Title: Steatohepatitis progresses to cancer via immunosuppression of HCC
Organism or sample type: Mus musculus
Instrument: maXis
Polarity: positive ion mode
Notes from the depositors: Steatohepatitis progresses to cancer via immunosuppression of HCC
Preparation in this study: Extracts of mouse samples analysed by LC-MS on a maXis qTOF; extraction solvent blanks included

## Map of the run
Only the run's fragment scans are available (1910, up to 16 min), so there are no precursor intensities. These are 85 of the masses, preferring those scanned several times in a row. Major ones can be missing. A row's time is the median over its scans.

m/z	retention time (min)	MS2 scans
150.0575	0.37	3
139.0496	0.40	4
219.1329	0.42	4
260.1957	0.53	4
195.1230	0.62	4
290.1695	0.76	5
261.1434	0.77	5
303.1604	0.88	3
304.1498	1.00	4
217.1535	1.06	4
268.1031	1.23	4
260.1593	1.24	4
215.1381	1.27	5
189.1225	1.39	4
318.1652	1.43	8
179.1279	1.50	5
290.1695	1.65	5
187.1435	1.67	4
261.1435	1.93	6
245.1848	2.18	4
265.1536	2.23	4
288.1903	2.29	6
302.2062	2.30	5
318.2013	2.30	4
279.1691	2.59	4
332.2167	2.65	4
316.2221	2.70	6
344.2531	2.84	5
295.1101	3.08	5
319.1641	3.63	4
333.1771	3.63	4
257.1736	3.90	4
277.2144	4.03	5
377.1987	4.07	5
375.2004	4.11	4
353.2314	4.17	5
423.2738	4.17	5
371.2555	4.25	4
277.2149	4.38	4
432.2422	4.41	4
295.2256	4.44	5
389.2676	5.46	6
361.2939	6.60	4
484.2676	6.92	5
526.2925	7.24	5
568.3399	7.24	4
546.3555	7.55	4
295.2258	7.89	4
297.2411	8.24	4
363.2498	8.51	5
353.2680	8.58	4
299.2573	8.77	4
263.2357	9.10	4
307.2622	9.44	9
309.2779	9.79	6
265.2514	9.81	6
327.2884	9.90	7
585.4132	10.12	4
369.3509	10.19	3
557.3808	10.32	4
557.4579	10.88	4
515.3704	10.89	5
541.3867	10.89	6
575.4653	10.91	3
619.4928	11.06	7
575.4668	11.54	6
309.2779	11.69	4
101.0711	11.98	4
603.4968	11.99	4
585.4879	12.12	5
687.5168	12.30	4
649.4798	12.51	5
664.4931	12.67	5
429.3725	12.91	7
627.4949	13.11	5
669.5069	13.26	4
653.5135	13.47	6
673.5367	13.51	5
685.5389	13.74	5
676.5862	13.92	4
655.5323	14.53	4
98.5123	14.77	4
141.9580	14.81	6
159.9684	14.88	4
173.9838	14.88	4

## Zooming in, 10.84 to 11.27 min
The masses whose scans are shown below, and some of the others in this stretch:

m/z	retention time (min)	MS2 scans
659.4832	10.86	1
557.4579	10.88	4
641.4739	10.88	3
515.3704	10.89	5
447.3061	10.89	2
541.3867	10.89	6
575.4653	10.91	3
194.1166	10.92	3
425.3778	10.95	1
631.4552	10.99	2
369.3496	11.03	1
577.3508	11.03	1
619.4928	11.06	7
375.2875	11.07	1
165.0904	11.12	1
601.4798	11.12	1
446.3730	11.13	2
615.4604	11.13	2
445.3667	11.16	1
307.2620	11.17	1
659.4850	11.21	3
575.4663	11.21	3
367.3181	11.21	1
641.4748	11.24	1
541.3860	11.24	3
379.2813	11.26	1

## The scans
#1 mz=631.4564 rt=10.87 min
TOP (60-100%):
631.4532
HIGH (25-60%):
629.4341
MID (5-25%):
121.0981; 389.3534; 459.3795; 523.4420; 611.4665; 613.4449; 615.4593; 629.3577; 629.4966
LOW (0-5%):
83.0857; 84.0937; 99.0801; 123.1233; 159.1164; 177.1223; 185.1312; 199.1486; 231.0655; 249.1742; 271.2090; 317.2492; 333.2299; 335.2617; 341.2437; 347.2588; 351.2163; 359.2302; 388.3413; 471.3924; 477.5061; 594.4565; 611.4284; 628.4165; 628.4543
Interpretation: Ion formula probably C38H63O7+. This scan alone may not settle the call.

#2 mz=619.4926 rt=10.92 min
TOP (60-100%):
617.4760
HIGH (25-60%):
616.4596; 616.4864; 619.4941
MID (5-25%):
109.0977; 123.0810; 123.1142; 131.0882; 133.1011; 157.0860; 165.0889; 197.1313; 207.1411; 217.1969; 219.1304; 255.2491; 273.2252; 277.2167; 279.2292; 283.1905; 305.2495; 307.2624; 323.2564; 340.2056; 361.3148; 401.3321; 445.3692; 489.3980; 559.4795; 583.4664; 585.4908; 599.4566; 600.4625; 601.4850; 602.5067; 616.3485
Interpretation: Ion formula probably C38H67O6+.

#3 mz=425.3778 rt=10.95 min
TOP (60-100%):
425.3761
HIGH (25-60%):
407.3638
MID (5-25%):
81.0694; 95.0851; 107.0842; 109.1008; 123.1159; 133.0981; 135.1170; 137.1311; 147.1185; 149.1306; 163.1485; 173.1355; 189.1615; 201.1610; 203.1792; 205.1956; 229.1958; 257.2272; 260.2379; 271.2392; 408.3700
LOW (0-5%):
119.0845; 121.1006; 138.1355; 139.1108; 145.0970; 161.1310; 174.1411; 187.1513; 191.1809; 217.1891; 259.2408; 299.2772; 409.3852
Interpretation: Composition C30H49O+; not identified further. Confidence 0.99.
Candidates, with the chance of each:
  Glutinone, CC1(C)CCC2(C)CCC3(C)C4CC=C5C(CCC(=O)C5(C)C)C4(C)CCC3(C)C2C1 as [M+H]+ (0.08)
  taraxerone, CC1(C)CCC2(C)CC=C3C(C)(CCC4C3(C)CCC3C(C)(C)C(=O)CCC34C)C2C1 as [M+H]+ (0.04)
  Betulin, C=C(C)C1CCC2(CO)CCC3(C)C(CCC4C5(C)CCC(O)C(C)(C)C5CCC43C)C12 as [M+H-H2O]+ (0.04)
  not listed (0.84)
Peak assignments:
  m/z 425.3761 C30H49O+ (precursor)
  m/z 407.3638 C30H47+ (loss of H2O)
  m/z 259.2408 C19H31+
  m/z 257.2272 C19H29+
  m/z 229.1958 C17H25+
  m/z 205.1956 C15H25+
  m/z 203.1792 C15H23+
  m/z 174.1411 C13H18+•
  m/z 163.1485 C12H19+
  m/z 161.1310 C12H17+
  m/z 139.1108 C9H15O+
  m/z 137.1311 C10H17+
  m/z 135.1170 C10H15+
  m/z 123.1159 C9H15+
  m/z 121.1006 C9H13+
  m/z 119.0845 C9H11+
  m/z 109.1008 C8H13+
  m/z 107.0842 C8H11+
  m/z 95.0851 C7H11+
  m/z 81.0694 C6H9+

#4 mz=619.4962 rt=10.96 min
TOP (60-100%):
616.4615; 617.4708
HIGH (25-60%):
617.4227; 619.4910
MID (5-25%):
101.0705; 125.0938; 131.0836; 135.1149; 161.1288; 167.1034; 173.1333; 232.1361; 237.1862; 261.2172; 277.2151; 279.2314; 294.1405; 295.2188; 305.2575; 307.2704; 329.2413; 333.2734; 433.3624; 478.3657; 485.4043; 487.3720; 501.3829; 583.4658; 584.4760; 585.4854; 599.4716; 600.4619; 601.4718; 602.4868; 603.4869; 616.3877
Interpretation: Ion formula probably C38H67O6+. This scan alone may not settle the call. Much of the strong signal is not assigned to this ion.

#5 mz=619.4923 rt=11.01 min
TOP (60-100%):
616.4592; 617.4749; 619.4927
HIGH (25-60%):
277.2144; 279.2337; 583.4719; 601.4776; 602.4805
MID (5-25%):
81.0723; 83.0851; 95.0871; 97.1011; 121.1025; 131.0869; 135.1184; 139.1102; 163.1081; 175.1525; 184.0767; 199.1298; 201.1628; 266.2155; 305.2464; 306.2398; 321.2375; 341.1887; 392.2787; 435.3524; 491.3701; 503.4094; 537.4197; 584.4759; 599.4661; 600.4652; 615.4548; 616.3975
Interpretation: Ion formula probably C38H67O6+.

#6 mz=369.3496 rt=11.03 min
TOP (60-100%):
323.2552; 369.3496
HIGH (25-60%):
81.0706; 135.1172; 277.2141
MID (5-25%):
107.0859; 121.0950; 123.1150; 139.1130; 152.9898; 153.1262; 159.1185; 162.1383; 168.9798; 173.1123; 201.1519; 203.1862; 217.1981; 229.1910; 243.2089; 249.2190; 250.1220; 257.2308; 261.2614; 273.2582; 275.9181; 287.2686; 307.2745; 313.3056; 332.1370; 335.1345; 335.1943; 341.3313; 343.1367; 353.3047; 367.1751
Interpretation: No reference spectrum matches. No formula scored well. Fragments with one fitting formula: 135.1172 C10H15+, 107.0859 C8H11+, 81.0706 C6H9+.

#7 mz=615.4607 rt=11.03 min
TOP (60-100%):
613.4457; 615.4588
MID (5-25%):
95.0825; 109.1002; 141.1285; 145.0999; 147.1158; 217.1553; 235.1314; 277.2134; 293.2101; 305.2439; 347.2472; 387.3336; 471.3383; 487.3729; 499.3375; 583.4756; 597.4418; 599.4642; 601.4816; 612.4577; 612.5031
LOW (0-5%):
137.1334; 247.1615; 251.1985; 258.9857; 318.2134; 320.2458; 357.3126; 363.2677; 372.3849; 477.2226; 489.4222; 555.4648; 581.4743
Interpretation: Ion formula probably C36H64NaO6+. This scan alone may not settle the call.

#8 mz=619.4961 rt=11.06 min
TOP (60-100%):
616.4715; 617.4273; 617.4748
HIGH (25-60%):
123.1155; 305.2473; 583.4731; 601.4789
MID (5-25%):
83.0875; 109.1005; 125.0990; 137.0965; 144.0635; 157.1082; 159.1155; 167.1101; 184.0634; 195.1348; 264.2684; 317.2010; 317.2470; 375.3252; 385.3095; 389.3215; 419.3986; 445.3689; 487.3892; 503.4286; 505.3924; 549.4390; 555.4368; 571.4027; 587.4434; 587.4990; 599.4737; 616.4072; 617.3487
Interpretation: Ion formula probably C38H67O6+. This scan alone may not settle the call.

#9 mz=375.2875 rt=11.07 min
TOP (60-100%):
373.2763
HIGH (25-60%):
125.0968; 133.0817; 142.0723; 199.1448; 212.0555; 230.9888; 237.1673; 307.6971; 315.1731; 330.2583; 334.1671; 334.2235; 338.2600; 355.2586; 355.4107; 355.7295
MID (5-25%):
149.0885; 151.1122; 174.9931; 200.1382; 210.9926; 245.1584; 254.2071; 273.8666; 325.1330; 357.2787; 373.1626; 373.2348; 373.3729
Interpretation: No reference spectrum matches. No formula scored well. Neutral losses: H2O to 357.2787. Fragments with one fitting formula: 151.1122 C10H15O+, 125.0968 C8H13O+.

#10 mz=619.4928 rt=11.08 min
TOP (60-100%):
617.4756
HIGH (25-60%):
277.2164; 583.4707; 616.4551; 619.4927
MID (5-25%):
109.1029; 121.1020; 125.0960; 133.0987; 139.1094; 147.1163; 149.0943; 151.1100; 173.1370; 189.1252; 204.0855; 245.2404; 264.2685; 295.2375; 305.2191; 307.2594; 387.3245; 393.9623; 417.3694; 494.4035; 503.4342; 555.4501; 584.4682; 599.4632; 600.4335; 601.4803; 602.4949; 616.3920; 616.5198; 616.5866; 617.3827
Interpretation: Ion formula probably C38H67O6+.

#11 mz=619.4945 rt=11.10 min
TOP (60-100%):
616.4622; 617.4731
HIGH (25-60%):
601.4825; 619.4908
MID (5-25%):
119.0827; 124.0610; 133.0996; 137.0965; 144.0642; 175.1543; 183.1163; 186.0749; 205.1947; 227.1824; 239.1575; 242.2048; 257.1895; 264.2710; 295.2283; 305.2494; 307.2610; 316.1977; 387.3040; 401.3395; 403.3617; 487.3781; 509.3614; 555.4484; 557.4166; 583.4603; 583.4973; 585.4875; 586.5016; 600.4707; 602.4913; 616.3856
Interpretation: Ion formula probably C38H67O6+. This scan alone may not settle the call.

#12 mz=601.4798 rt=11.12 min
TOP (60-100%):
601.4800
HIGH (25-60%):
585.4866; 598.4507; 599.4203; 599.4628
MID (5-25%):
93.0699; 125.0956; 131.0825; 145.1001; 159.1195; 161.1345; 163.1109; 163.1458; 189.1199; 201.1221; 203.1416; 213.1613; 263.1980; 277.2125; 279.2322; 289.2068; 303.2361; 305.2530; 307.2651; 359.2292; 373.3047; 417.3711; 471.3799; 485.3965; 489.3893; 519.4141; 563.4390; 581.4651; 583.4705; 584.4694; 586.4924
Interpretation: Ion formula probably C38H65O5+.

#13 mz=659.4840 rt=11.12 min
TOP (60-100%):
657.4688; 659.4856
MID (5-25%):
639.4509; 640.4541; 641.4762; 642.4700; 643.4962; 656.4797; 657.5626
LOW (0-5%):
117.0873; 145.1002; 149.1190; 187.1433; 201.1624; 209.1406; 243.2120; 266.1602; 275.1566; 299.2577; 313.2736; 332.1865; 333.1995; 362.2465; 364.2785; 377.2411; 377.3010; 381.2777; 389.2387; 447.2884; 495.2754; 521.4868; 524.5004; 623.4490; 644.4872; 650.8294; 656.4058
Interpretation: Ion formula probably C40H67O7+.

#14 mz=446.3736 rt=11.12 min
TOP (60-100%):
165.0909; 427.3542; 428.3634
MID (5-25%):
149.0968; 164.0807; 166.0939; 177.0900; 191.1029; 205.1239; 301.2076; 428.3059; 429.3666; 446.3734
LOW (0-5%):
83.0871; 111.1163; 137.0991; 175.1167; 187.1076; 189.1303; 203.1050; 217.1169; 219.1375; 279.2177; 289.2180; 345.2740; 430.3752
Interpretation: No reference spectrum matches. Candidate ion formulas, none certain: C27H48N3O2+ 0.45; C25H53NO3P+ 0.14. Neutral losses: H2O to 428.3634. Fragments with one fitting formula: 149.0968 C10H13O+.

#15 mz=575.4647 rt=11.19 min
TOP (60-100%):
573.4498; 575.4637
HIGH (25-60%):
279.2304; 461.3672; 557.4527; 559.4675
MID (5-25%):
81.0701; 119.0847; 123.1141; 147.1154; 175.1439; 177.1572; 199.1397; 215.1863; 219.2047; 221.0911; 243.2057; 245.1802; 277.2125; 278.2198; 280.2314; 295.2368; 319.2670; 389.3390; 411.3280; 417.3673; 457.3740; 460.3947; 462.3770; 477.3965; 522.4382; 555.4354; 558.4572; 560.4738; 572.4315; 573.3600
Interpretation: Ion formula probably C36H63O5+.

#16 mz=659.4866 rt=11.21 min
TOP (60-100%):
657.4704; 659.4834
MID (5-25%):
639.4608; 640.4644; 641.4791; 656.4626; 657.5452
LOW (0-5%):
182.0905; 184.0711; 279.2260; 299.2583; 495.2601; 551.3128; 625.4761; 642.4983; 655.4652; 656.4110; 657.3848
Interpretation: Ion formula probably C40H67O7+.

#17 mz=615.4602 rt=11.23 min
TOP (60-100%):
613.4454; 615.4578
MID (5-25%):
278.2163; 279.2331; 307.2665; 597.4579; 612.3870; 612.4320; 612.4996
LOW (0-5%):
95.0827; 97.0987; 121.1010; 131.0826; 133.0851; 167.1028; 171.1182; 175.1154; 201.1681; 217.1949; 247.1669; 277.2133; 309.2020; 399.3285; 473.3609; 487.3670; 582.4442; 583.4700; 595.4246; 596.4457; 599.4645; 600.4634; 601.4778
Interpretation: Ion formula probably C36H64NaO6+. This scan alone may not settle the call.

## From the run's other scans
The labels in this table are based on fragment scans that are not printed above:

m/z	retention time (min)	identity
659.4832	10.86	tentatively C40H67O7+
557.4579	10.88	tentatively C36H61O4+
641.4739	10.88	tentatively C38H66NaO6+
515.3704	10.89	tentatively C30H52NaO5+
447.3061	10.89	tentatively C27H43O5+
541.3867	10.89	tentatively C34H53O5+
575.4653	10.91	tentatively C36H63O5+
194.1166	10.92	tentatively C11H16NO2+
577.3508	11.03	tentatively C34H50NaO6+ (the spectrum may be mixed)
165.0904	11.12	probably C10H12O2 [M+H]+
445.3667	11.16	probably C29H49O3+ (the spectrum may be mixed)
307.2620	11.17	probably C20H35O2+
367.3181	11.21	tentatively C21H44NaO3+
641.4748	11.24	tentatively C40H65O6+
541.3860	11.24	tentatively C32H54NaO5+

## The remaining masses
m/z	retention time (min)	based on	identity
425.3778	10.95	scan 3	C30H49O+
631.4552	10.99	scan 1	tentatively C38H63O7+
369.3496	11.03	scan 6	not assigned
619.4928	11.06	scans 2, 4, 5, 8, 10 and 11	tentatively C38H67O6+
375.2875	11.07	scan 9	not assigned
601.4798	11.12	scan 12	tentatively C38H65O5+
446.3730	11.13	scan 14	not assigned
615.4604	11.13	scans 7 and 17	tentatively C36H64NaO6+
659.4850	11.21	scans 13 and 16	tentatively C40H67O7+
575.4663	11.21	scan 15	tentatively C36H63O5+
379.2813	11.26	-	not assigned